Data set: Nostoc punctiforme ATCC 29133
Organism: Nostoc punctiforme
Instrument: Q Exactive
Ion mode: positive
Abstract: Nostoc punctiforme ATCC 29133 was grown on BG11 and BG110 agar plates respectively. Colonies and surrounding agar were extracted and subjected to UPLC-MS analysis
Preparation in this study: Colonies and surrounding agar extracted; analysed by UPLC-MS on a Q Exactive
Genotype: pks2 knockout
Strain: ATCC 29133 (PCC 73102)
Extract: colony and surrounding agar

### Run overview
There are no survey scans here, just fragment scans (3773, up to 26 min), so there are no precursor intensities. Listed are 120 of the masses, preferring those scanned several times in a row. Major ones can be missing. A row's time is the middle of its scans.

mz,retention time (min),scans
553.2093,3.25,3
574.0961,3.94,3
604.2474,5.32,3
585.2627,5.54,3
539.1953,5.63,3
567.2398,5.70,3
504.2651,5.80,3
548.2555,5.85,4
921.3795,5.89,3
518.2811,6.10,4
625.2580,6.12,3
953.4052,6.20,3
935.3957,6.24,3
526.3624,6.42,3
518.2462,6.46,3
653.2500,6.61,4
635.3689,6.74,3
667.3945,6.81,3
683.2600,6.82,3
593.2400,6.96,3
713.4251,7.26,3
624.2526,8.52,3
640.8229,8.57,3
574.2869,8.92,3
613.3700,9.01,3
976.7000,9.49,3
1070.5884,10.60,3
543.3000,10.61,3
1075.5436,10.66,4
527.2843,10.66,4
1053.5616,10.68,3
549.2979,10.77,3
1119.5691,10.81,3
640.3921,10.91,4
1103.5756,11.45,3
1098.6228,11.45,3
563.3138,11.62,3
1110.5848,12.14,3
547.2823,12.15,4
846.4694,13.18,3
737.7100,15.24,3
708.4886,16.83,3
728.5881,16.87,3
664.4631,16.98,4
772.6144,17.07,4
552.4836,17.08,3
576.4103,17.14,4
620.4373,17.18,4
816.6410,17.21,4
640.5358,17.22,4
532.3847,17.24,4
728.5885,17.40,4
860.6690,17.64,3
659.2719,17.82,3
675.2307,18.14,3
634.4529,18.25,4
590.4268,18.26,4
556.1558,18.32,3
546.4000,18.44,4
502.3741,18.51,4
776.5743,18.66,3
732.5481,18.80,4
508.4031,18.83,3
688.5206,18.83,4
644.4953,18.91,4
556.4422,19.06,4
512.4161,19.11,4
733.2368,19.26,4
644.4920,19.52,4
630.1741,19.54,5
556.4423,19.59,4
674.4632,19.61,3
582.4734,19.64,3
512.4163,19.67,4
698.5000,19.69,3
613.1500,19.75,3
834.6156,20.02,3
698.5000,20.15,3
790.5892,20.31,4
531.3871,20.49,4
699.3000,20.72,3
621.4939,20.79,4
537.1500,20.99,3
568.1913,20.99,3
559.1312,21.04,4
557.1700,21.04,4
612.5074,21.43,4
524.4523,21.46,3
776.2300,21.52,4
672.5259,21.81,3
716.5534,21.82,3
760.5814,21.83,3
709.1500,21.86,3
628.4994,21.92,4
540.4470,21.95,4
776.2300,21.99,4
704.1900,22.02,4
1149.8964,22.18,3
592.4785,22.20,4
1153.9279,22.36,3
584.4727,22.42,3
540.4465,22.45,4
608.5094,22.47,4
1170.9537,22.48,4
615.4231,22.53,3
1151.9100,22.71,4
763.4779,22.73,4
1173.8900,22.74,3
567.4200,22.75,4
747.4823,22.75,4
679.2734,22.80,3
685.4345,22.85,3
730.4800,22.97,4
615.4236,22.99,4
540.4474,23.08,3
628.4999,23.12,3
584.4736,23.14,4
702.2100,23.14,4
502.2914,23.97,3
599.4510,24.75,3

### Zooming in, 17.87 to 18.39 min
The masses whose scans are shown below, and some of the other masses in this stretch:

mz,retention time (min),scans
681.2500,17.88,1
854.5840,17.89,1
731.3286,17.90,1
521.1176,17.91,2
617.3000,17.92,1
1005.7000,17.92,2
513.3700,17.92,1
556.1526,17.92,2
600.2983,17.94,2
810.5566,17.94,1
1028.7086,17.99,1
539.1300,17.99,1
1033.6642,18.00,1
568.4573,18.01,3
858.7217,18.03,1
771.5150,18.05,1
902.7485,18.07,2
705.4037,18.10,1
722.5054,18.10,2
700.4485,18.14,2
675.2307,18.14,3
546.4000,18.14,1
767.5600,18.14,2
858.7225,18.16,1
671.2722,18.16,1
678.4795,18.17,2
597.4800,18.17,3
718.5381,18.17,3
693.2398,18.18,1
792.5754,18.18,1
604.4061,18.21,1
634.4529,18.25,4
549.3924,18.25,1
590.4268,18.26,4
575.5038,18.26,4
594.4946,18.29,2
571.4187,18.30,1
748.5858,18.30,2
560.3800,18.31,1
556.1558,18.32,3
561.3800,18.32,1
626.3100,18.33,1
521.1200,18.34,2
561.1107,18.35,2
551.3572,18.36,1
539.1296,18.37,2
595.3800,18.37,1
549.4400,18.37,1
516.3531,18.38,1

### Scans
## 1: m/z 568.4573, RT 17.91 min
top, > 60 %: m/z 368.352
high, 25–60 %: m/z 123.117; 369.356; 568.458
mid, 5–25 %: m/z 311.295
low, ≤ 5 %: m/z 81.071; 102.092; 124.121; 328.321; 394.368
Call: C33H62NO6+; most likely C33H61NO6 as [M+H]+. No structure assigned.
Ranked candidates for C33H61NO6 [M+H]+:
  0.21 CCCCCCCCCCCCCCCCCC(=O)OCCN1C(C)(C)CC(OC(=O)CCC(=O)O)CC1(C)C (in silico)
  0.79 not listed
Annotated peaks:
  123.117: C9H15+
  311.295: C20H39O2+
  368.352: C23H46NO2+
  568.458: C33H62NO6+ (precursor)

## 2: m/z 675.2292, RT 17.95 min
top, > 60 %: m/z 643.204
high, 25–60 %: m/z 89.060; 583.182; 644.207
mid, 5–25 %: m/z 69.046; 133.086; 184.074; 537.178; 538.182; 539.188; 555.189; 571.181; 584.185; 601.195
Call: Ion formula probably C33H39O15+.
Annotated peaks:
  89.060: C4H9O2+
  133.086: C6H13O3+
  537.178: C29H29O10+
  555.189: C29H31O11+
  571.181: C29H31O12+
  583.182: C30H31O12+
  601.195: C30H33O13+
  643.204: C32H35O14+

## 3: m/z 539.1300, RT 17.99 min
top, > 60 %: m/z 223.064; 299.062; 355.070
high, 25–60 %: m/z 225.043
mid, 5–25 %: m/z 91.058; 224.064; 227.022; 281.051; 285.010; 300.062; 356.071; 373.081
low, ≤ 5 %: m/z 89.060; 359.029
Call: Likely siloxane background ion.

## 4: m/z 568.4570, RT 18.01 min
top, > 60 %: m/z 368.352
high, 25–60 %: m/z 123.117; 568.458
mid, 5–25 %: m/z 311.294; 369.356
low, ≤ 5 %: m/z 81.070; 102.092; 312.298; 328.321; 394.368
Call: C33H62NO6+; most likely C33H61NO6 as [M+H]+. No structure assigned.
Ranked candidates for C33H61NO6 [M+H]+:
  0.21 CCCCCCCCCCCCCCCCCC(=O)OCCN1C(C)(C)CC(OC(=O)CCC(=O)O)CC1(C)C (in silico)
  0.79 not listed
Annotated peaks:
  123.117: C9H15+
  311.294: C20H39O2+
  328.321: C20H42NO2+
  368.352: C23H46NO2+
  568.458: C33H62NO6+ (precursor)

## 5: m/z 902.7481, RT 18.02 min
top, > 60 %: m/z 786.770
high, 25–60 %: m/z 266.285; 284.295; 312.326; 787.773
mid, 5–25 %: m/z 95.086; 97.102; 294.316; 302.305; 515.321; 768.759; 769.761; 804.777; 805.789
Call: Neutral losses: H3PO4 to 804.777. Small ions: 97.102 C7H13+, 95.086 C7H11+.

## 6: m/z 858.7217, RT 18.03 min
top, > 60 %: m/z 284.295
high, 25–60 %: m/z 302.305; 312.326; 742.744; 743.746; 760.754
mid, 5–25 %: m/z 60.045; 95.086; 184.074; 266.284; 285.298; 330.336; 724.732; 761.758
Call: Small ions: 95.086 C7H11+, 60.045 C2H6NO+.

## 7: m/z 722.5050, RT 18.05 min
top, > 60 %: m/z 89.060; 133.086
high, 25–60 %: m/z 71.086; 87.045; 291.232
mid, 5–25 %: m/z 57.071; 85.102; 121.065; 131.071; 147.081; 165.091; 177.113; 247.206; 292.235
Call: [M+NH4]+ of C37H68O12; a weak lead is CCCCCCCCCc1ccc(OCCOCCOCCOCCOCCOCCOCCOCCOCCOCCOCCO)cc1 or something close to it. Class: Phenol ethers.
Ranked candidates for C37H68O12 [M+NH4]+:
  0.37 CCCCCCCCCc1ccc(OCCOCCOCCOCCOCCOCCOCCOCCOCCOCCOCCO)cc1
  0.11 CCCCCCC(C)(C)c1ccc(OCCOCCOCCOCCOCCOCCOCCOCCOCCOCCOCCO)cc1
  0.06 CCC(C)CCC(CC)c1ccc(OCCOCCOCCOCCOCCOCCOCCOCCOCCOCCOCCO)cc1
  0.46 not listed
Annotated peaks:
  57.071: C4H9+
  71.086: C5H11+
  85.102: C6H13+
  87.045: C4H7O2+
  89.060: C4H9O2+
  121.065: C8H9O+
  131.071: C6H11O3+
  133.086: C6H13O3+
  147.081: C10H11O+
  165.091: C10H13O2+
  177.113: C8H17O4+
  247.206: C17H27O+
  291.232: C19H31O2+

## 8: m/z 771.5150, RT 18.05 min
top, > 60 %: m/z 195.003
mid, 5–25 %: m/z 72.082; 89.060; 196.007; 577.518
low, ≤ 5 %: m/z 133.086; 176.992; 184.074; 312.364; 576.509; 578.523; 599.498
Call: Ion formula probably C40H77NaO10P+.
Annotated peaks:
  195.003: C3H9NaO6P+

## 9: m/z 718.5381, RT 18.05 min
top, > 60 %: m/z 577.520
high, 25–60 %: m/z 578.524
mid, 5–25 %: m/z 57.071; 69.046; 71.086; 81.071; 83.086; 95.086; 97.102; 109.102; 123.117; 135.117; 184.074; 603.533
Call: The ion is C39H77NO8P+. Class: Glycerophospholipids. A better scan would help confirm this.
Annotated peaks:
  57.071: C4H9+
  71.086: C5H11+
  81.071: C6H9+
  83.086: C6H11+
  95.086: C7H11+
  97.102: C7H13+
  109.102: C8H13+
  123.117: C9H15+
  135.117: C10H15+
  184.074: C5H15NO4P+
  577.520: C37H69O4+

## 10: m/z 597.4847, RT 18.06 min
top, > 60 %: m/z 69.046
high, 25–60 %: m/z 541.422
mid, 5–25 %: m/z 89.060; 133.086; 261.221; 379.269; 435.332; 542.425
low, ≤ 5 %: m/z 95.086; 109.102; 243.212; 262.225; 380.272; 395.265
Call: Ion formula probably C37H66NaO4+. This ion alone may not settle the call. Much of the strong signal is not assigned to this ion.

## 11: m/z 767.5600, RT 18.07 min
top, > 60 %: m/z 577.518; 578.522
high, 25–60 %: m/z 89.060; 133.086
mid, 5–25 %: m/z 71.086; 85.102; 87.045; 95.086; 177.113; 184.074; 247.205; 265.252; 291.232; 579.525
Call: Small ions: 95.086 C7H11+, 89.060 C4H9O2+, 87.045 C4H7O2+, 85.102 C6H13+, 71.086 C5H11+. Commonly read as 89.060 (polyethylene glycol unit), though other structures fit.

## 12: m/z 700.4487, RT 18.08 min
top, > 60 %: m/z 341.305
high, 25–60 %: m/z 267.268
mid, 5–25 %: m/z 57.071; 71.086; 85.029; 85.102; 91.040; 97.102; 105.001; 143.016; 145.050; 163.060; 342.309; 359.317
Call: Ion formula probably C33H66NO14+.
Annotated peaks:
  57.071: C4H9+
  71.086: C5H11+
  85.029: C4H5O2+
  85.102: C6H13+
  91.040: C3H7O3+
  97.102: C7H13+
  145.050: C6H9O4+
  163.060: C6H11O5+
  267.268: C18H35O+
  341.305: C21H41O3+
  359.317: C21H43O4+

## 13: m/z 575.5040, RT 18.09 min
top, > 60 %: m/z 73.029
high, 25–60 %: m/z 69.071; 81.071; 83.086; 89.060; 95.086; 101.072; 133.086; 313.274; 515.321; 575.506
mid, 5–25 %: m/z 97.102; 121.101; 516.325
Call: Ion formula probably C37H67O4+.
Annotated peaks:
  69.071: C5H9+
  73.029: C3H5O2+
  81.071: C6H9+
  83.086: C6H11+
  95.086: C7H11+
  97.102: C7H13+
  121.101: C9H13+
  313.274: C19H37O3+
  575.506: C37H67O4+ (precursor)

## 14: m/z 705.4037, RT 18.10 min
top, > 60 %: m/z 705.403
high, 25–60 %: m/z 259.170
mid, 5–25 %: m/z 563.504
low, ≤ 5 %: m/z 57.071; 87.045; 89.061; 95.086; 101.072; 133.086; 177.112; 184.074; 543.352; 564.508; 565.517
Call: Ion formula probably C33H62NaO14+.
Annotated peaks:
  87.045: C4H7O2+
  89.061: C4H9O2+
  95.086: C7H11+
  133.086: C6H13O3+
  543.352: C27H52NaO9+
  705.403: C33H62NaO14+ (precursor)

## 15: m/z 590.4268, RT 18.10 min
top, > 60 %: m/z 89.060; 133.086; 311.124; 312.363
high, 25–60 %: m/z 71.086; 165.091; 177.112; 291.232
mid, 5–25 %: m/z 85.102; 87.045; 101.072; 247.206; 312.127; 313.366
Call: The ion is C31H60NO9+.
Annotated peaks:
  71.086: C5H11+
  85.102: C6H13+
  87.045: C4H7O2+
  165.091: C10H13O2+
  247.206: C17H27O+
  291.232: C19H31O2+
  312.363: C21H46N+

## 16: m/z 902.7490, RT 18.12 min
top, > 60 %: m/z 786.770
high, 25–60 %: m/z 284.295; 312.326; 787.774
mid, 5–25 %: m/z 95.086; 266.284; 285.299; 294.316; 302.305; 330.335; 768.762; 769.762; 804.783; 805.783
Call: Small ions: 95.086 C7H11+.

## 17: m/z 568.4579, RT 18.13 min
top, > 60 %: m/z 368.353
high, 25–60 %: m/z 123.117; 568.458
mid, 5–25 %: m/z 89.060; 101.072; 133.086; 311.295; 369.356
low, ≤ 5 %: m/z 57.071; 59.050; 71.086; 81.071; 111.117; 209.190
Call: C33H62NO6+; most likely C33H61NO6 as [M+H]+. No structure assigned.
Ranked candidates for C33H61NO6 [M+H]+:
  0.21 CCCCCCCCCCCCCCCCCC(=O)OCCN1C(C)(C)CC(OC(=O)CCC(=O)O)CC1(C)C (in silico)
  0.79 not listed
Annotated peaks:
  71.086: C5H11+
  123.117: C9H15+
  311.295: C20H39O2+
  368.353: C23H46NO2+
  568.458: C33H62NO6+ (precursor)

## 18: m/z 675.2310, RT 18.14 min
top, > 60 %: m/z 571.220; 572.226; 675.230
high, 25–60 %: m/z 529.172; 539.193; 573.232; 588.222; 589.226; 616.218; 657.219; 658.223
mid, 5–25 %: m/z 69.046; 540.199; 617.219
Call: Ranked ion formulas (unconfirmed): C37H36N2NaO9+ 0.75; C34H35N4O11+ 0.21. If right, neutral C37H36N2O9, [M+Na]+. Assuming C37H36N2NaO9+: fragment formulas: 657.219 C37H34N2NaO8+, 540.199 C30H31NNaO7+, 69.046 C3H5N2+.

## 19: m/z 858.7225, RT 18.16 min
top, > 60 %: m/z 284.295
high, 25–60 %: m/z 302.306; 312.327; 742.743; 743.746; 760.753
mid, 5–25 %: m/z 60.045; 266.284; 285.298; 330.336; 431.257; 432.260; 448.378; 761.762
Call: Neutral losses: H3PO4 to 760.753. Small ions: 60.045 C2H6NO+.

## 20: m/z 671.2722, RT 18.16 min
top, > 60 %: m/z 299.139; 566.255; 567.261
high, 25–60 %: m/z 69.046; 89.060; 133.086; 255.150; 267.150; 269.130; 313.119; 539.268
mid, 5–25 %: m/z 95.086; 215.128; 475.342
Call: Small ions: 95.086 C7H11+, 89.060 C4H9O2+, 69.046 C3H5N2+. Commonly read as 89.060 (polyethylene glycol unit), though other structures fit. Ranked ion formulas (unconfirmed): C36H39N4O9+ 0.16.

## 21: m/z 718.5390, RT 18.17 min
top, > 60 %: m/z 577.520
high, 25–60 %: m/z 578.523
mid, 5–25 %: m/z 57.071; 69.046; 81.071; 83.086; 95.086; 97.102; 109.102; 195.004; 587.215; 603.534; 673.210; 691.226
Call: Lipid: PE 34:1 (C39H76NO8P, [M+H]+). Sum composition; the individual chains are not resolved.
Annotated peaks:
  57.071: C4H9+
  81.071: C6H9+
  83.086: C6H11+
  95.086: C7H11+
  97.102: C7H13+
  109.102: C8H13+
  577.520: C37H69O4+

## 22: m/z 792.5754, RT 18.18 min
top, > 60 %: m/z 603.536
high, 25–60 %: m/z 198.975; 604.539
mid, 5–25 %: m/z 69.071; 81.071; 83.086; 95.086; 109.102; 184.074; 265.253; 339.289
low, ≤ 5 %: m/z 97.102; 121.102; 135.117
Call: Ion formula probably C42H83NO10P+. Class: Glycerophospholipids.
Annotated peaks:
  69.071: C5H9+
  81.071: C6H9+
  83.086: C6H11+
  95.086: C7H11+
  97.102: C7H13+
  109.102: C8H13+
  121.102: C9H13+
  135.117: C10H15+
  184.074: C5H15NO4P+
  265.253: C18H33O+
  339.289: C21H39O3+
  603.536: C39H71O4+

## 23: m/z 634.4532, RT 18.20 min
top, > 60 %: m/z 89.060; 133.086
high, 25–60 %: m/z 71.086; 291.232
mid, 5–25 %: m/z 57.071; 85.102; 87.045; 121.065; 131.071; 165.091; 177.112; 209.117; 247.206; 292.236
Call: Putatively Nonoxynol-9 (C33H60O10, [M+NH4]+): CCCCCCCCCc1ccc(OCCOCCOCCOCCOCCOCCOCCOCCOCCO)cc1 Regioisomers cannot be ruled out by MS2.
Annotated peaks:
  57.071: C4H9+ (piece *CCCC)
  71.086: C5H11+ (piece *CCCCC)
  85.102: C6H13+ (piece *CCCCCC)
  87.045: C4H7O2+
  89.060: C4H9O2+ (piece *CCOCCO)
  121.065: C8H9O+
  131.071: C6H11O3+
  133.086: C6H13O3+ (piece *CCOCCOCCO)
  165.091: C10H13O2+
  177.112: C8H17O4+ (piece *CCOCCOCCOCCO)
  209.117: C12H17O3+
  247.206: C17H27O+ (piece *CCOc1ccc(CCCCCCCCC)cc1)
  291.232: C19H31O2+ (piece *CCOCCOc1ccc(CCCCCCCCC)cc1)

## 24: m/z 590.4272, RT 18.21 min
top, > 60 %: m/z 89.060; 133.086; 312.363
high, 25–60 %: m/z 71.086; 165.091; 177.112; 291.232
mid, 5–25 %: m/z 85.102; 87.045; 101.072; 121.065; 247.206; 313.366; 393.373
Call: The ion is C31H60NO9+. Class: Phenol ethers.
Annotated peaks:
  71.086: C5H11+
  85.102: C6H13+
  87.045: C4H7O2+
  121.065: C8H9O+
  165.091: C10H13O2+
  247.206: C17H27O+
  291.232: C19H31O2+
  312.363: C21H46N+
  393.373: C26H49O2+

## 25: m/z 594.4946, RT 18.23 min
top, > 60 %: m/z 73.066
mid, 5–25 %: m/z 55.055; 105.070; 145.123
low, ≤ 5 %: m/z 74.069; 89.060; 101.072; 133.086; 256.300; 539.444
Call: Ion formula probably C32H68NO8+.
Ranked candidates for C32H64O8 [M+NH4]+:
  0.32 1,6,11,16,21,26,31,36-octaoxacyclotetracontane, C1CCOCCCCOCCCCOCCCCOCCCCOCCCCOCCCCOCCCCOC1
  0.68 not listed
Annotated peaks:
  55.055: C4H7+
  73.066: C4H9O+
  105.070: C8H9+
  145.123: C8H17O2+

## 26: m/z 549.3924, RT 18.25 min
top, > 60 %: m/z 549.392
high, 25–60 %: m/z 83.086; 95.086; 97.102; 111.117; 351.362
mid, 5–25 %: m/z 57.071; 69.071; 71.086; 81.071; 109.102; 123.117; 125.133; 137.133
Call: C34H54NaO4+; most likely C34H54O4 as [M+Na]+. No structure assigned. This ion alone may not settle the call.
Annotated peaks:
  57.071: C4H9+
  69.071: C5H9+
  71.086: C5H11+
  81.071: C6H9+
  83.086: C6H11+
  95.086: C7H11+
  97.102: C7H13+
  109.102: C8H13+
  111.117: C8H15+
  123.117: C9H15+
  125.133: C9H17+
  137.133: C10H17+
  351.362: C24H47O+
  549.392: C34H54NaO4+ (precursor)

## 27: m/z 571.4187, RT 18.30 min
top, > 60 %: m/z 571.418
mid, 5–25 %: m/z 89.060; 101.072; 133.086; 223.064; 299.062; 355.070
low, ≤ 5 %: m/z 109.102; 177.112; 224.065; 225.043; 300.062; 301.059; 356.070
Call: The ion is C30H60NaO8+. This ion alone may not settle the call.

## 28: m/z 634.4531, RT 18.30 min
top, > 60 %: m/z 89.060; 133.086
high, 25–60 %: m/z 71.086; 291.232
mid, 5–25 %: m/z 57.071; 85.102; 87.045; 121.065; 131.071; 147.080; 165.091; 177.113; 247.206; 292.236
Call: C33H60O10, seen as [M+NH4]+. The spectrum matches Nonoxynol-9, CCCCCCCCCc1ccc(OCCOCCOCCOCCOCCOCCOCCOCCOCCO)cc1 (MSI level 2).
Annotated peaks:
  57.071: C4H9+ (piece *CCCC)
  71.086: C5H11+ (piece *CCCCC)
  85.102: C6H13+ (piece *CCCCCC)
  87.045: C4H7O2+
  89.060: C4H9O2+ (piece *CCOCCO)
  121.065: C8H9O+
  131.071: C6H11O3+
  133.086: C6H13O3+ (piece *CCOCCOCCO)
  147.080: C10H11O+
  165.091: C10H13O2+
  177.113: C8H17O4+ (piece *CCOCCOCCOCCO)
  247.206: C17H27O+ (piece *CCOc1ccc(CCCCCCCCC)cc1)
  291.232: C19H31O2+ (piece *CCOCCOc1ccc(CCCCCCCCC)cc1)

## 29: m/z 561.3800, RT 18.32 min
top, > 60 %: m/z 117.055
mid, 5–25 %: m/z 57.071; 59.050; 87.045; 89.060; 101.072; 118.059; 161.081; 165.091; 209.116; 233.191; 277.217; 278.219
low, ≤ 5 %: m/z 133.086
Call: C29H54NO9+; most likely C29H50O9 as [M+NH4]+. No structure assigned. The selected precursor is its M+1 isotope peak.

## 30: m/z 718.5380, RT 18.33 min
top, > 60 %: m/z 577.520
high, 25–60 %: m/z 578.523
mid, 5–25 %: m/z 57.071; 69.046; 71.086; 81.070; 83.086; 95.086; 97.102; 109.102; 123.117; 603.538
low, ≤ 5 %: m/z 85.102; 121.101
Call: Level 3: PE 34:1 | C39H76NO8P | [M+H]+. Only the total of carbons and double bonds is known.
Annotated peaks:
  57.071: C4H9+
  71.086: C5H11+
  81.070: C6H9+
  83.086: C6H11+
  85.102: C6H13+
  95.086: C7H11+
  97.102: C7H13+
  109.102: C8H13+
  121.101: C9H13+
  123.117: C9H15+
  577.520: C37H69O4+

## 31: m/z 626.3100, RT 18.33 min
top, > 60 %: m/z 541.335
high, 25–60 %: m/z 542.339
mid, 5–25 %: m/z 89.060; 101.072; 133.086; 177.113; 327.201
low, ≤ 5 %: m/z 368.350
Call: Small ions: 101.072 C4H9N2O+, 89.060 C4H9O2+.

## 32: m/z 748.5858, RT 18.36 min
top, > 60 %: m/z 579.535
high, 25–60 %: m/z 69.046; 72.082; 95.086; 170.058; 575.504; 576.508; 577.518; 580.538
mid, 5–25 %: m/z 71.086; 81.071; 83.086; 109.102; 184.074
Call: Formula C41H82NO8P ([M+H]+), rings plus double bonds: 2. No structure assigned.
Annotated peaks:
  71.086: C5H11+
  72.082: C4H10N+
  81.071: C6H9+
  83.086: C6H11+
  95.086: C7H11+
  109.102: C8H13+
  170.058: C4H13NO4P+
  184.074: C5H15NO4P+
  577.518: C37H69O4+
  579.535: C37H71O4+

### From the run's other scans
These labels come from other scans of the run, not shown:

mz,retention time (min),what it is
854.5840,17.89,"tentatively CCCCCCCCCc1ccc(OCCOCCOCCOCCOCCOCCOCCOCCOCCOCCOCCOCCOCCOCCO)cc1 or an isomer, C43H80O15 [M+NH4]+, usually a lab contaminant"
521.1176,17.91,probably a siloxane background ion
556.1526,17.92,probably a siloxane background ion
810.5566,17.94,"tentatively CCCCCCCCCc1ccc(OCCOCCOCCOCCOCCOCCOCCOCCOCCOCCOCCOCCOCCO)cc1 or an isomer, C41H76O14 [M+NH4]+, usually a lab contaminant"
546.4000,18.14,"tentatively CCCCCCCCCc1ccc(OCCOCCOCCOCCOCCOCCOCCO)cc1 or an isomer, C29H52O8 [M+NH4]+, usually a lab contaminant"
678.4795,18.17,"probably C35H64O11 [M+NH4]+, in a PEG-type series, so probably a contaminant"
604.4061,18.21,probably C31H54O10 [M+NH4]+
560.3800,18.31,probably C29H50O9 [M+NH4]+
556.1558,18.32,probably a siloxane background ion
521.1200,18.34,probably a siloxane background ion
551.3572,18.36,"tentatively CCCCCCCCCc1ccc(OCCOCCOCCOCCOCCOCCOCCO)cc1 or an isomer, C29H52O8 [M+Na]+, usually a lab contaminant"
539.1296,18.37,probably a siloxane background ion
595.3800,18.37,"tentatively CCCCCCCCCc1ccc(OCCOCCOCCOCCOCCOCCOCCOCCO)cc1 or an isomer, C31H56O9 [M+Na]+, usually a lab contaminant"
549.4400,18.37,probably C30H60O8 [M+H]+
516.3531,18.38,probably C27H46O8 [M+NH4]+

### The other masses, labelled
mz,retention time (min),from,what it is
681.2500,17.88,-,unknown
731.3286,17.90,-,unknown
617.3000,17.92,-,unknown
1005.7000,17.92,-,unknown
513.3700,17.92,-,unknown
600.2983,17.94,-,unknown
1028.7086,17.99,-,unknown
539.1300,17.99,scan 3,probably a siloxane background ion
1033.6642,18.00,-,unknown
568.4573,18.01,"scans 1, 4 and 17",probably C33H61NO6 [M+H]+
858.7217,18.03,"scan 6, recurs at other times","unknown (perhaps background, or a peak's tail)"
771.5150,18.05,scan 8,tentatively C40H77NaO10P+
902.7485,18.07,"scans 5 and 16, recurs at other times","unknown (perhaps background, or a peak's tail)"
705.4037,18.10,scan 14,tentatively C33H62NaO14+
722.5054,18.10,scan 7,"tentatively CCCCCCCCCc1ccc(OCCOCCOCCOCCOCCOCCOCCOCCOCCOCCOCCO)cc1 or an isomer, C37H68O12 [M+NH4]+, usually a lab contaminant"
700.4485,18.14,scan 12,tentatively C33H66NO14+
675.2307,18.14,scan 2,tentatively C33H39O15+
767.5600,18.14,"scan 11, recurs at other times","unknown (perhaps background, or a peak's tail)"
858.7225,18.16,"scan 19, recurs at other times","unknown (perhaps background, or a peak's tail)"
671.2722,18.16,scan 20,unknown
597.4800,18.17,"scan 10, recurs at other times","tentatively C37H66NaO4+ (the spectrum may be mixed) (perhaps background, or a peak's tail)"
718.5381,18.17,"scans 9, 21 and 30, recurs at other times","PE 34:1, C39H76NO8P [M+H]+ (perhaps background, or a peak's tail)"
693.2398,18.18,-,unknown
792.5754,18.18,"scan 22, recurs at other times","tentatively C42H83NO10P+ (perhaps background, or a peak's tail)"
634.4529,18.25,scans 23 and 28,"putatively Nonoxynol-9, C33H60O10 [M+NH4]+, usually a lab contaminant"
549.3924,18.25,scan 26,probably C34H54O4 [M+Na]+
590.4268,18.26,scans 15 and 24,"C31H60NO9+, in a PEG-type series, so probably a contaminant"
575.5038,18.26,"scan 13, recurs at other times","tentatively C37H67O4+ (perhaps background, or a peak's tail)"
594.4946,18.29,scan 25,tentatively C32H68NO8+
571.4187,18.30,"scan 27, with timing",probably [M+Na]+ of the molecule that gives 549.4400 (C30H60O8)
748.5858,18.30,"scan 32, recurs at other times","probably C41H82NO8P [M+H]+ (perhaps background, or a peak's tail)"
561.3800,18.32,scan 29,perhaps an isotope peak of C29H54NO9+
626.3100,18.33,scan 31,unknown
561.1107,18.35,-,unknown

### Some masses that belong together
- At 18.37 min, 2 masses probably come from one molecule, C30H60O8: 549.4400 [M+H]+ and 571.4187 [M+Na]+.